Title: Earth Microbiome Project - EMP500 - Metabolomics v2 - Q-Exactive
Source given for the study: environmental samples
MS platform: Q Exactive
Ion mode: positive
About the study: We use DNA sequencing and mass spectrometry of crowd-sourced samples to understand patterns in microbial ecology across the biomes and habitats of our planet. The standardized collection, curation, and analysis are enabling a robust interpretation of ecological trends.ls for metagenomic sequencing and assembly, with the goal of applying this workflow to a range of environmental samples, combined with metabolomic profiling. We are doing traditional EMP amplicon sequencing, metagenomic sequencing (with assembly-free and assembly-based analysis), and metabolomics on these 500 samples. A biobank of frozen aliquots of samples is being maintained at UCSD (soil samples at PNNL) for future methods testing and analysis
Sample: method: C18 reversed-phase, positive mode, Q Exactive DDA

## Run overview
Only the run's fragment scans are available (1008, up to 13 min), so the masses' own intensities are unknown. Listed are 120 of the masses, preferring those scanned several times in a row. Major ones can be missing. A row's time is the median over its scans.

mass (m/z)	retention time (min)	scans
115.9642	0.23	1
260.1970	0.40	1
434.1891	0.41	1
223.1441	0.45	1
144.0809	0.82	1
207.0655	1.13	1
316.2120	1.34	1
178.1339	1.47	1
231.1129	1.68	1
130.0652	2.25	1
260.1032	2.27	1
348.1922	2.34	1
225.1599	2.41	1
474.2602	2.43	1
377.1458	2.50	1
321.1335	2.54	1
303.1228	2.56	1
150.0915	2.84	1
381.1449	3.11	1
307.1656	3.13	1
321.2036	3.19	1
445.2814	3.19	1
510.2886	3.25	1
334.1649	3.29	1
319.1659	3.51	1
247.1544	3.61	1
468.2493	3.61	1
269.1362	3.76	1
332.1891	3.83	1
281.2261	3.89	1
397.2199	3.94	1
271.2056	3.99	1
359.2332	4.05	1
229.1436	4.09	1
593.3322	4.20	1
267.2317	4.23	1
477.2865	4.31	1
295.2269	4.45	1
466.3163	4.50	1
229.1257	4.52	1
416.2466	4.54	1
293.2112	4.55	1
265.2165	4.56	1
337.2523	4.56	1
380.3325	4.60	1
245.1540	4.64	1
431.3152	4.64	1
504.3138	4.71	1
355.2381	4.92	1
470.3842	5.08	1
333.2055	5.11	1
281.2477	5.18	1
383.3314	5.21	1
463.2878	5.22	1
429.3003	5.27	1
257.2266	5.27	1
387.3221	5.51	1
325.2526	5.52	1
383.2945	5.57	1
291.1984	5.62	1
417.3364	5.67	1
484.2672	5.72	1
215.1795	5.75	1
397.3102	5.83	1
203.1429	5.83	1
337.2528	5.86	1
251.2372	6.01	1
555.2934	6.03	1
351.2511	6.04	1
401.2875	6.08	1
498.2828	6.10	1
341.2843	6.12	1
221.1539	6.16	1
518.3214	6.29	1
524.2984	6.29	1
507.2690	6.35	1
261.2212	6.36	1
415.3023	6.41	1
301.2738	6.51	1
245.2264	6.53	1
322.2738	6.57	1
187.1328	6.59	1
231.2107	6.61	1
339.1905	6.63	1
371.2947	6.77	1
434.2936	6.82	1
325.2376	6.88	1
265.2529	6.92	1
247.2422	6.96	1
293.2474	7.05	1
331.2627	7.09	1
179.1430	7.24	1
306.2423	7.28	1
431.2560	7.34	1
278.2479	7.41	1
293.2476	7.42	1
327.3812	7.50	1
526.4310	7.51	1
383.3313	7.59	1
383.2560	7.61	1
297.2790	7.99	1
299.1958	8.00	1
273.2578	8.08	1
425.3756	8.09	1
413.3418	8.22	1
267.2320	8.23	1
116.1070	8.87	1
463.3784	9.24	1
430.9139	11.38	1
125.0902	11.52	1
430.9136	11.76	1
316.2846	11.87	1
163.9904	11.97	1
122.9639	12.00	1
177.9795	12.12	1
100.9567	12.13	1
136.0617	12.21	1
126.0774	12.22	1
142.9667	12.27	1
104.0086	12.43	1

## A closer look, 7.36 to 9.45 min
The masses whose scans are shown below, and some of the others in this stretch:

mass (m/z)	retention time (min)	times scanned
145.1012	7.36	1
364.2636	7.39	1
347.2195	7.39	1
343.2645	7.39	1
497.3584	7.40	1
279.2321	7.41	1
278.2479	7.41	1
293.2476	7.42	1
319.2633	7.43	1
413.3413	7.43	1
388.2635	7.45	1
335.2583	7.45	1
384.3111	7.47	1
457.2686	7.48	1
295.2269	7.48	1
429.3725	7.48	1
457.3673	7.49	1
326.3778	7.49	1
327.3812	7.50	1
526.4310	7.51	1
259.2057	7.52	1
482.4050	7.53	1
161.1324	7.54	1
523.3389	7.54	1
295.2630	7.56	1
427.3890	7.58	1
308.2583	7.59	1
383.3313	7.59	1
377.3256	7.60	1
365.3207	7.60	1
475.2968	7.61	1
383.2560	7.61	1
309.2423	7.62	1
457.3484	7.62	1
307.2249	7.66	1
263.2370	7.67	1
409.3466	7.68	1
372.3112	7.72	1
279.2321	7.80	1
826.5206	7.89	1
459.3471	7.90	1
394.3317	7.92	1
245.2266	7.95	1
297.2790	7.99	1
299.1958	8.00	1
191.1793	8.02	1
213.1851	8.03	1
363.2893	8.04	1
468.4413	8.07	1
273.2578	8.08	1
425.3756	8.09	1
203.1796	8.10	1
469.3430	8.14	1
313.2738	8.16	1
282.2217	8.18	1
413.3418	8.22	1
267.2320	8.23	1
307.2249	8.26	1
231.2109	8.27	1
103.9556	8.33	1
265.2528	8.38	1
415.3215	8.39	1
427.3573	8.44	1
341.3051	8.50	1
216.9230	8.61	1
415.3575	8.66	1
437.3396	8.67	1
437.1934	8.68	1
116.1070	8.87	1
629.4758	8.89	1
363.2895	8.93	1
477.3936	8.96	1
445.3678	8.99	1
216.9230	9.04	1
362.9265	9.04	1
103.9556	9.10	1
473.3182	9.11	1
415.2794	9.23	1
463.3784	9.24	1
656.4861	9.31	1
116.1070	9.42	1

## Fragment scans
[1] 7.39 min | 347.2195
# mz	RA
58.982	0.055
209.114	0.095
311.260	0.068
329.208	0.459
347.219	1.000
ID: Tentative composition C19H32NaO4+. (p = 0.64).
Annotated peaks: m/z 209.114 C10H18NaO3+; m/z 329.208 C19H30NaO3+ (H2O lost); m/z 347.219 precursor

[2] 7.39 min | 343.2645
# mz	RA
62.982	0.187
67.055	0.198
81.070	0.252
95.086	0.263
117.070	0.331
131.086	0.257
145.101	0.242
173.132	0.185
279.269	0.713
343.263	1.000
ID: Tentative composition C23H35O2+. (p = 0.80).
Annotated peaks: m/z 67.055 C5H7+; m/z 81.070 C6H9+; m/z 95.086 C7H11+; m/z 117.070 C9H9+; m/z 131.086 C10H11+; m/z 145.101 C11H13+; m/z 173.132 C13H17+; m/z 343.263 precursor

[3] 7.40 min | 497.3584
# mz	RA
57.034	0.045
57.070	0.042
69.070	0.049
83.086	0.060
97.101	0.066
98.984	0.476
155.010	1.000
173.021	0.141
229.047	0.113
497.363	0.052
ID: Tentative composition C25H54O7P+. (p = 0.67).
Chance of each structure for C25H53O7P [M+H]+: CCCCCCCCCCCCCCCCCCCCC(O)COCC(O)COP(=O)(O)O (in silico) (11%); CCCCCCCCCCCCCCCCCCCCC(O)COP(=O)(O)OCC(O)CO (in silico) (3%); none of these (86%)
Annotated peaks: m/z 57.034 C3H5O+; m/z 57.070 C4H9+; m/z 69.070 C5H9+; m/z 83.086 C6H11+; m/z 97.101 C7H13+; m/z 98.984 H4O4P+; m/z 155.010 C3H8O5P+; m/z 173.021 C3H10O6P+; m/z 229.047 C6H14O7P+; m/z 497.363 precursor

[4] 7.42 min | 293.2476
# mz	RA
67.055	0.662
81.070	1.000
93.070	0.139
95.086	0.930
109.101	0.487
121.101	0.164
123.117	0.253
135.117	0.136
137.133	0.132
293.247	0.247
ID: Tentatively the lipid FA 18:3 methyl ester (C19H32O2, [M+H]+). (p = 0.59).
Annotated peaks: m/z 67.055 C5H7+; m/z 81.070 C6H9+; m/z 93.070 C7H9+; m/z 95.086 C7H11+; m/z 109.101 C8H13+; m/z 123.117 C9H15+; m/z 135.117 C10H15+; m/z 137.133 C10H17+; m/z 293.247 precursor

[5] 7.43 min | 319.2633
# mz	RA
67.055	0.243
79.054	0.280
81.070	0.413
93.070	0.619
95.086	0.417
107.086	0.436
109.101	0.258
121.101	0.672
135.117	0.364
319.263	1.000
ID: Tentatively the lipid FA 20:3;O methyl ester (C21H36O3, [M+H-H2O]+). (p = 0.73).
Annotated peaks: m/z 67.055 C5H7+; m/z 79.054 C6H7+; m/z 81.070 C6H9+; m/z 93.070 C7H9+; m/z 95.086 C7H11+; m/z 107.086 C8H11+; m/z 109.101 C8H13+; m/z 135.117 C10H15+; m/z 319.263 precursor

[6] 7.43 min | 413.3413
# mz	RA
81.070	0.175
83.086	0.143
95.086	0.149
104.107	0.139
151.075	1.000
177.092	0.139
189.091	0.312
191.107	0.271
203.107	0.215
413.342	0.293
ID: C28H45O2+; most likely C28H44O2 as [M+H]+. No structure assigned. (p = 0.77). Likely class: Prenol lipids.
Chance of each structure for C28H44O2 [M+H]+: CC(C)=CCCC(C)CCCC(C)=CCCC1(C)CCc2cc(O)c(C)c(C)c2O1 (38%); CC(=CCCC1(C)CCc2c(C)c(O)cc(C)c2O1)CCC=C(C)CCCC(C)C (19%); none of these (43%)
Annotated peaks: m/z 81.070 C6H9+; m/z 83.086 C6H11+; m/z 95.086 C7H11+; m/z 151.075 C9H11O2+; m/z 177.092 C11H13O2+; m/z 189.091 C12H13O2+; m/z 191.107 C12H15O2+; m/z 203.107 C13H15O2+; m/z 413.342 precursor

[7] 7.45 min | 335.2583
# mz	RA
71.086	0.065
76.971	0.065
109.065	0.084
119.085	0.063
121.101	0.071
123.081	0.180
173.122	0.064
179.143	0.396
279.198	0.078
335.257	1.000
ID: Tentative composition C21H35O3+. (p = 0.84).
Chance of each structure for C21H34O3 [M+H]+: Plakortone B, CCC=CC(CC)CC(C)=CC1(CC)CC2(CC)OC(=O)CC2O1 (9%); octyl (2,3,4-triethylphenyl) carbonate, CCCCCCCCOC(=O)Oc1ccc(CC)c(CC)c1CC (4%); none of these (87%)
Annotated peaks: m/z 71.086 C5H11+; m/z 109.065 C7H9O+; m/z 119.085 C9H11+; m/z 123.081 C8H11O+; m/z 179.143 C12H19O+; m/z 335.257 precursor

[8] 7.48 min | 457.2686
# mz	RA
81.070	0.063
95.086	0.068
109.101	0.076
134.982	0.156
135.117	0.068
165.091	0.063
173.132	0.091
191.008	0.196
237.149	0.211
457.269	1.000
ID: C22H43NaO6P+; most likely C22H43O6P as [M+Na]+. No structure assigned. A better scan would help confirm this. (p = 0.80).
Chance of each structure for C22H43O6P [M+Na]+: CCCCCCCCCCCCCCCCCC(=O)OCC1COP(=O)(OC)O1 (in silico) (8%); CCCCCCCCC=CCCCCCCCC1OCC(COP(=O)(O)OC)O1 (in silico) (4%); none of these (88%)
Annotated peaks: m/z 81.070 C6H9+; m/z 95.086 C7H11+; m/z 109.101 C8H13+; m/z 134.982 CH5NaO4P+; m/z 135.117 C10H15+; m/z 165.091 C10H13O2+; m/z 173.132 C13H17+; m/z 191.008 C4H9NaO5P+; m/z 237.149 C14H21O3+; m/z 457.269 precursor

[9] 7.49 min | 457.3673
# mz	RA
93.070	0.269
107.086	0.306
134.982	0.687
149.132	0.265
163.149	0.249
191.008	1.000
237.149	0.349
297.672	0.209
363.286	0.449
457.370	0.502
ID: Tentative composition C30H49O3+.

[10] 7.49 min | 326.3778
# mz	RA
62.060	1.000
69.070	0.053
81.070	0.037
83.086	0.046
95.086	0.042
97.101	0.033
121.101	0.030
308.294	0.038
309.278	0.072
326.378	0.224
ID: Tentative composition C22H48N+. A better scan would help confirm this. Much of the strong signal is not assigned to this ion.

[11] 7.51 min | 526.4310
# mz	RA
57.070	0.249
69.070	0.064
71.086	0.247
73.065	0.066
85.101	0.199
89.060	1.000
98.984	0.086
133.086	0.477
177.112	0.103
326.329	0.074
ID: [M+NH4]+ of C27H56O8; a weak lead is CCCCCCCCCCCCCOCCOCCOCCOCCOCCOCCOCCO or something close to it. (p = 0.68). Likely class: Organooxygen compounds.
Annotated peaks: m/z 57.070 C4H9+; m/z 69.070 C5H9+; m/z 71.086 C5H11+; m/z 73.065 C4H9O+; m/z 85.101 C6H13+

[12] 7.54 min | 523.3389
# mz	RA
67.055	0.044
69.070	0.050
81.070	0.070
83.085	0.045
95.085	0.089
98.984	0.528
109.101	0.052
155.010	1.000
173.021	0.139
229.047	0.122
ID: Tentative composition C26H52O8P+. (p = 0.74). Likely class: Glycerophospholipids.
Annotated peaks: m/z 67.055 C5H7+; m/z 69.070 C5H9+; m/z 81.070 C6H9+; m/z 83.085 C6H11+; m/z 95.085 C7H11+; m/z 98.984 H4O4P+; m/z 109.101 C8H13+; m/z 155.010 C3H8O5P+; m/z 173.021 C3H10O6P+; m/z 229.047 C6H14O7P+

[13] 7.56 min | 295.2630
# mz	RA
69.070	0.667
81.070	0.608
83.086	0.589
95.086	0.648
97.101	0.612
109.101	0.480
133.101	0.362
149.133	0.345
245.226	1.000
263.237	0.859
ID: Tentatively the lipid FA 18:1;O methyl ester (C19H36O3, [M+H-H2O]+). (p = 0.66).
Annotated peaks: m/z 69.070 C5H9+; m/z 81.070 C6H9+; m/z 83.086 C6H11+; m/z 95.086 C7H11+; m/z 97.101 C7H13+; m/z 109.101 C8H13+; m/z 133.101 C10H13+; m/z 149.133 C11H17+; m/z 245.226 C18H29+; m/z 263.237 C18H31O+ (CH4O lost)

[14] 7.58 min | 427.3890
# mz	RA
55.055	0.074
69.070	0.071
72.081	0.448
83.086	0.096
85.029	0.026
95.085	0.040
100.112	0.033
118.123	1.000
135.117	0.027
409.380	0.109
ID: Tentative composition C25H51N2O3+. (p = 0.76).
Annotated peaks: m/z 55.055 C4H7+; m/z 69.070 C5H9+; m/z 72.081 C4H10N+; m/z 83.086 C6H11+; m/z 118.123 C6H16NO+; m/z 409.380 C25H49N2O2+ (H2O lost)

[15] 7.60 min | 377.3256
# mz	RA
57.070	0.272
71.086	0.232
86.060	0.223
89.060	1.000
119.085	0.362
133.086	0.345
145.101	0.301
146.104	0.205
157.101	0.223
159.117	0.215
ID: By mass alone: 159.117 C12H15+, 157.101 C12H13+, 145.101 C11H13+, 133.086 C6H13O3+, 119.085 C9H11+, 89.060 C4H9O2+, 86.060 C4H8NO+, 71.086 C5H11+, 57.070 C4H9+.

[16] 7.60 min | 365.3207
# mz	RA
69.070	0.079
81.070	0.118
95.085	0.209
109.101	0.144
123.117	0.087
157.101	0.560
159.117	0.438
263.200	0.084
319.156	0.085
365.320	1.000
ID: Tentative composition C27H41+. (p = 0.78).
Annotated peaks: m/z 69.070 C5H9+; m/z 81.070 C6H9+; m/z 95.085 C7H11+; m/z 109.101 C8H13+; m/z 123.117 C9H15+; m/z 157.101 C12H13+; m/z 159.117 C12H15+; m/z 365.320 precursor

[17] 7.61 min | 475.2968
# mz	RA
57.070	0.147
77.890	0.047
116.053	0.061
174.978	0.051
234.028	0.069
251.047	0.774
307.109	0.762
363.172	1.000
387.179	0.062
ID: [M+H]+ of C28H43O4P; best candidate, uncertain: bis(2,4-ditert-butylphenyl) hydrogen phosphate, CC(C)(C)c1ccc(OP(=O)(O)Oc2ccc(C(C)(C)C)cc2C(C)(C)C)c(C(C)(C)C)c1. (p = 0.57). Likely class: Organic phosphoric acids and derivatives.
Chance of each structure for C28H43O4P [M+H]+: bis(2,4-ditert-butylphenyl) hydrogen phosphate, CC(C)(C)c1ccc(OP(=O)(O)Oc2ccc(C(C)(C)C)cc2C(C)(C)C)c(C(C)(C)C)c1 (57%); none of these (43%)
Annotated peaks: m/z 57.070 C4H9+; m/z 251.047 C12H12O4P+; m/z 307.109 C16H20O4P+; m/z 363.172 C20H28O4P+

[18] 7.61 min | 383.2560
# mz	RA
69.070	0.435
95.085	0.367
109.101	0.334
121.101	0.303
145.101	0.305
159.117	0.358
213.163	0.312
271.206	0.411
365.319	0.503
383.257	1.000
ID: Tentative composition C23H36NaO3+. Another ion of the same compound would help confirm this. (p = 0.67).
Annotated peaks: m/z 69.070 C5H9+; m/z 95.085 C7H11+; m/z 109.101 C8H13+; m/z 145.101 C11H13+; m/z 159.117 C12H15+; m/z 213.163 C16H21+; m/z 271.206 C19H27O+; m/z 383.257 precursor

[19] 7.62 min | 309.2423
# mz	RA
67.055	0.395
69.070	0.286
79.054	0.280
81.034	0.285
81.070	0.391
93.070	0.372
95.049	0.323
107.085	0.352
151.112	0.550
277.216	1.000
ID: Tentatively the lipid FA 18:3;O methyl ester (C19H32O3, [M+H]+). (p = 0.63).
Annotated peaks: m/z 67.055 C5H7+; m/z 69.070 C5H9+; m/z 79.054 C6H7+; m/z 81.034 C5H5O+; m/z 81.070 C6H9+; m/z 93.070 C7H9+; m/z 95.049 C6H7O+; m/z 107.085 C8H11+; m/z 151.112 C10H15O+; m/z 277.216 C18H29O2+ (CH4O lost)

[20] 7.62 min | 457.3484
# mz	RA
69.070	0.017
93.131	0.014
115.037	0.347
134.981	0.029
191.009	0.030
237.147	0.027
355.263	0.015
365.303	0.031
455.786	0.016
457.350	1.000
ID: Tentative composition C24H50NaO6+. (p = 0.61).
Annotated peaks: m/z 69.070 C5H9+; m/z 115.037 C3H8NaO3+; m/z 365.303 C21H42NaO3+ (C3H8O3 lost); m/z 457.350 precursor

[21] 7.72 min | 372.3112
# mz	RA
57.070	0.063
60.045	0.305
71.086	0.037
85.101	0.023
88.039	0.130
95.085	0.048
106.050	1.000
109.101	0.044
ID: Composition C21H42NO4+; not identified further. (p = 1.00). Likely class: Carboxylic acids and derivatives.
Annotated peaks: m/z 57.070 C4H9+; m/z 60.045 C2H6NO+; m/z 88.039 C3H6NO2+; m/z 95.085 C7H11+; m/z 106.050 C3H8NO3+; m/z 109.101 C8H13+

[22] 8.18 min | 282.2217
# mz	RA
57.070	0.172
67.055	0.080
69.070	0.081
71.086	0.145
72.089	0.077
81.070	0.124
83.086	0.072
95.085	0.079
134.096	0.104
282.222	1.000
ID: Composition C20H28N+; not identified further. (p = 0.99).
Annotated peaks: m/z 57.070 C4H9+; m/z 67.055 C5H7+; m/z 69.070 C5H9+; m/z 71.086 C5H11+; m/z 81.070 C6H9+; m/z 83.086 C6H11+; m/z 95.085 C7H11+; m/z 134.096 C9H12N+; m/z 282.222 precursor

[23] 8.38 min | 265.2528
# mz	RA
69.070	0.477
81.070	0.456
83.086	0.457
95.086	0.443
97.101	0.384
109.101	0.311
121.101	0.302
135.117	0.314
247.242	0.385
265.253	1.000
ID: C18H34O2, seen as [M+H-H2O]+: FA 18:1.
Annotated peaks: m/z 69.070 C5H9+; m/z 81.070 C6H9+; m/z 83.086 C6H11+; m/z 95.086 C7H11+; m/z 97.101 C7H13+; m/z 109.101 C8H13+; m/z 135.117 C10H15+; m/z 247.242 C18H31+ (H2O lost); m/z 265.253 precursor

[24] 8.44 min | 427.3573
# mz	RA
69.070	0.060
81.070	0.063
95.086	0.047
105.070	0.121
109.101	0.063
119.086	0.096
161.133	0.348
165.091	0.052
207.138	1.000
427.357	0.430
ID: Composition C29H47O2+; not identified further. (p = 1.00).
Annotated peaks: m/z 69.070 C5H9+; m/z 81.070 C6H9+; m/z 95.086 C7H11+; m/z 105.070 C8H9+; m/z 109.101 C8H13+; m/z 119.086 C9H11+; m/z 161.133 C12H17+; m/z 165.091 C10H13O2+; m/z 207.138 C13H19O2+; m/z 427.357 precursor

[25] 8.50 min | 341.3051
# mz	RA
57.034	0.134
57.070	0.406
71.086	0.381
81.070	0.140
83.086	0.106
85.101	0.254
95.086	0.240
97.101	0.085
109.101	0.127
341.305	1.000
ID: Composition C21H41O3+; not identified further. (p = 1.00). Likely class: Glycerolipids.
Annotated peaks: m/z 57.034 C3H5O+; m/z 57.070 C4H9+; m/z 71.086 C5H11+; m/z 81.070 C6H9+; m/z 83.086 C6H11+; m/z 85.101 C6H13+; m/z 95.086 C7H11+; m/z 97.101 C7H13+; m/z 109.101 C8H13+; m/z 341.305 precursor

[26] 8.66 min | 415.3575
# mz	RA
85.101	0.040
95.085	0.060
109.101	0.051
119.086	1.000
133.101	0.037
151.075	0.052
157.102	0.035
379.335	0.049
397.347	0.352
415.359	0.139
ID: Composition C28H47O2+; not identified further. (p = 1.00). Likely class: Steroids and steroid derivatives.
Annotated peaks: m/z 95.085 C7H11+; m/z 109.101 C8H13+; m/z 119.086 C9H11+; m/z 151.075 C9H11O2+; m/z 379.335 C28H43+ (2 H2O lost); m/z 397.347 C28H45O+ (H2O lost); m/z 415.359 precursor

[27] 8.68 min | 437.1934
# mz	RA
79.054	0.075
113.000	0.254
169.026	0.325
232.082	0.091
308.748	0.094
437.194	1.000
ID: Composition C24H30NaO6+; not identified further. (p = 0.93).
Annotated peaks: m/z 79.054 C6H7+; m/z 169.026 C9H6NaO2+; m/z 437.194 precursor

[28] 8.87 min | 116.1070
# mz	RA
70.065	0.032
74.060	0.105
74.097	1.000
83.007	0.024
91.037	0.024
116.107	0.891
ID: Composition C6H14NO+; not identified further. (p = 1.00).
Annotated peaks: m/z 74.060 C3H8NO+ (C3H6 lost); m/z 74.097 C4H12N+ (C2H2O lost); m/z 116.107 precursor

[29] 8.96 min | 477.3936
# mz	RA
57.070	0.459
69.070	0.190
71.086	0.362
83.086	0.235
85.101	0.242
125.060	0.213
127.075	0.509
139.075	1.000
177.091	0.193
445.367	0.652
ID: Composition C30H53O4+; not identified further. (p = 0.98).
Annotated peaks: m/z 57.070 C4H9+; m/z 69.070 C5H9+; m/z 71.086 C5H11+; m/z 83.086 C6H11+; m/z 85.101 C6H13+; m/z 125.060 C7H9O2+; m/z 127.075 C7H11O2+; m/z 139.075 C8H11O2+; m/z 177.091 C11H13O2+; m/z 445.367 C29H49O3+ (CH4O lost)

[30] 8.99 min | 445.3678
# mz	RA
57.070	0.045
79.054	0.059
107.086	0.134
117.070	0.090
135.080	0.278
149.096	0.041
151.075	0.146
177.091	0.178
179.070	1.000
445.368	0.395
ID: Composition C29H49O3+; not identified further. (p = 1.00). Likely class: Prenol lipids.
Annotated peaks: m/z 57.070 C4H9+; m/z 79.054 C6H7+; m/z 107.086 C8H11+; m/z 117.070 C9H9+; m/z 135.080 C9H11O+; m/z 149.096 C10H13O+; m/z 151.075 C9H11O2+; m/z 177.091 C11H13O2+; m/z 179.070 C10H11O3+; m/z 445.368 precursor

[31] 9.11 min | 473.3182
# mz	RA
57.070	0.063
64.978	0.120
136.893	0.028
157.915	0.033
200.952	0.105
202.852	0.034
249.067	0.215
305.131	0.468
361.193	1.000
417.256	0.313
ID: C29H46O3P+; most likely C29H45O3P as [M+H]+. No structure assigned. (p = 0.90). Likely class: Benzene and substituted derivatives.
Chance of each structure for C29H45O3P [M+H]+: CC(C)(C)c1ccc(OP(C)(=O)Oc2ccc(C(C)(C)C)cc2C(C)(C)C)c(C(C)(C)C)c1 (25%); bis(2,4-ditert-butylphenyl) methyl phosphite, COP(Oc1ccc(C(C)(C)C)cc1C(C)(C)C)Oc1ccc(C(C)(C)C)cc1C(C)(C)C (14%); Cc1cc(C(C)(C)C)c(OP(O)Oc2ccc(C(C)(C)C)cc2C(C)(C)C)c(C(C)(C)C)c1 (11%); none of these (50%)
Annotated peaks: m/z 57.070 C4H9+; m/z 249.067 C13H14O3P+; m/z 305.131 C17H22O3P+; m/z 361.193 C21H30O3P+; m/z 417.256 C25H38O3P+ (C4H8 lost)

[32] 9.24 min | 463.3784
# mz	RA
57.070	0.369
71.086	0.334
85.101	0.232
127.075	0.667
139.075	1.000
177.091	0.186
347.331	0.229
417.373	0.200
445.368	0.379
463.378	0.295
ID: Composition C29H51O4+; not identified further. (p = 0.98).
Annotated peaks: m/z 57.070 C4H9+; m/z 71.086 C5H11+; m/z 85.101 C6H13+; m/z 127.075 C7H11O2+; m/z 139.075 C8H11O2+; m/z 177.091 C11H13O2+; m/z 347.331 C24H43O+; m/z 417.373 C28H49O2+ (CH2O2 lost); m/z 445.368 C29H49O3+ (H2O lost); m/z 463.378 precursor

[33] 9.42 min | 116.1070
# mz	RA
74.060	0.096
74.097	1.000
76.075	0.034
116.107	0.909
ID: Composition C6H14NO+; not identified further. (p = 1.00). Likely class: Carboxylic acids and derivatives.
Annotated peaks: m/z 74.060 C3H8NO+ (C3H6 lost); m/z 74.097 C4H12N+ (C2H2O lost); m/z 116.107 precursor

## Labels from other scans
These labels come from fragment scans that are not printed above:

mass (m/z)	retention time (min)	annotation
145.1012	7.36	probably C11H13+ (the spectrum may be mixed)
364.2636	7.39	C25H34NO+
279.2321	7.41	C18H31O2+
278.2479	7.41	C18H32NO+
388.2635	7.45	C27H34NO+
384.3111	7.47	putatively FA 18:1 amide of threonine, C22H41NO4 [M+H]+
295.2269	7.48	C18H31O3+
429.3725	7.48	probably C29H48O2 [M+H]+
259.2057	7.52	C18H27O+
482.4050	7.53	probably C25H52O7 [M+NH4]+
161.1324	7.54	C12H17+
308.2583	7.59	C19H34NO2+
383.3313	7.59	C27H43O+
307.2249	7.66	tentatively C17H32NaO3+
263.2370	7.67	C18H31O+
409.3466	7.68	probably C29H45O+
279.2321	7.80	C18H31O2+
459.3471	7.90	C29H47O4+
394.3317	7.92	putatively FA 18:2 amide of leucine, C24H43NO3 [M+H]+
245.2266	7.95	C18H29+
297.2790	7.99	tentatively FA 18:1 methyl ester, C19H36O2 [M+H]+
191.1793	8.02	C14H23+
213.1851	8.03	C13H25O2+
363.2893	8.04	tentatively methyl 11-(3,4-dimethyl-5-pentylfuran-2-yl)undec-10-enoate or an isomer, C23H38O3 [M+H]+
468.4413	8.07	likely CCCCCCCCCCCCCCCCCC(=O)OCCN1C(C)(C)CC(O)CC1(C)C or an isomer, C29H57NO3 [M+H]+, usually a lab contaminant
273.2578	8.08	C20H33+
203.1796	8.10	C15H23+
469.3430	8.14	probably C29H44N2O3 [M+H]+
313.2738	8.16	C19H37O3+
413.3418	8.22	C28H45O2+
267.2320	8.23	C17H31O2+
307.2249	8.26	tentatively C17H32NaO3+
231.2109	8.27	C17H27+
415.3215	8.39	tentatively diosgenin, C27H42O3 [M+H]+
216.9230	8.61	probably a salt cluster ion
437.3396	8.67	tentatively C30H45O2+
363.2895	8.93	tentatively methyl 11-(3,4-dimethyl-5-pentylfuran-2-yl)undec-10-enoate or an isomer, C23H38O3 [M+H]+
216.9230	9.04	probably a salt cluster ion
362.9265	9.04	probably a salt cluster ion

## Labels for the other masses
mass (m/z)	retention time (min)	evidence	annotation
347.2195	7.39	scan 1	tentatively C19H32NaO4+
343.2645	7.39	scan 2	tentatively C23H35O2+
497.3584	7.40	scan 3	tentatively C25H54O7P+
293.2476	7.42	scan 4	tentatively FA 18:3 methyl ester, C19H32O2 [M+H]+
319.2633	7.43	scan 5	tentatively FA 20:3;O methyl ester, C21H36O3 [M+H-H2O]+
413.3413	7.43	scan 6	probably C28H44O2 [M+H]+
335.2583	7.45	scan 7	tentatively C21H35O3+
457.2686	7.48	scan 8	probably C22H43O6P [M+Na]+
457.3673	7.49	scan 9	tentatively C30H49O3+
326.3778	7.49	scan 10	tentatively C22H48N+ (the spectrum may be mixed)
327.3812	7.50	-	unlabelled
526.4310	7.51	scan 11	tentatively CCCCCCCCCCCCCOCCOCCOCCOCCOCCOCCOCCO or an isomer, C27H56O8 [M+NH4]+, usually a lab contaminant
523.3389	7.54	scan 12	tentatively C26H52O8P+
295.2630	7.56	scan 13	tentatively FA 18:1;O methyl ester, C19H36O3 [M+H-H2O]+
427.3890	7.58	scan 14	tentatively C25H51N2O3+
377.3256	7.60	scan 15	unlabelled
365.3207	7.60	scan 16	tentatively C27H41+
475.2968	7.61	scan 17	tentatively bis(2,4-ditert-butylphenyl) hydrogen phosphate, C28H43O4P [M+H]+, usually a lab contaminant
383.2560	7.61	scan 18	tentatively C23H36NaO3+
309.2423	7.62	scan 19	tentatively FA 18:3;O methyl ester, C19H32O3 [M+H]+
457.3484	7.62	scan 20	tentatively C24H50NaO6+
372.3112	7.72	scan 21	C21H42NO4+
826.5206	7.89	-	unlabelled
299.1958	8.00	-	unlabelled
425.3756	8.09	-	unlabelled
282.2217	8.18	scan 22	C20H28N+
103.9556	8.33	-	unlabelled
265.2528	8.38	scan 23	putatively FA 18:1, C18H34O2 [M+H-H2O]+
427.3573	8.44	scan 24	C29H47O2+
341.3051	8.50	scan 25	C21H41O3+
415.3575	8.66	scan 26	C28H47O2+
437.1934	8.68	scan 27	C24H30NaO6+
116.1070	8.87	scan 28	C6H14NO+
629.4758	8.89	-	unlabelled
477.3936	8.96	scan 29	C30H53O4+
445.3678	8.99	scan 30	C29H49O3+
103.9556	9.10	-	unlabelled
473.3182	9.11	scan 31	probably C29H45O3P [M+H]+
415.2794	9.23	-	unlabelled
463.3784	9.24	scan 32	C29H51O4+
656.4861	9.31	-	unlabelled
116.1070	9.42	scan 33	C6H14NO+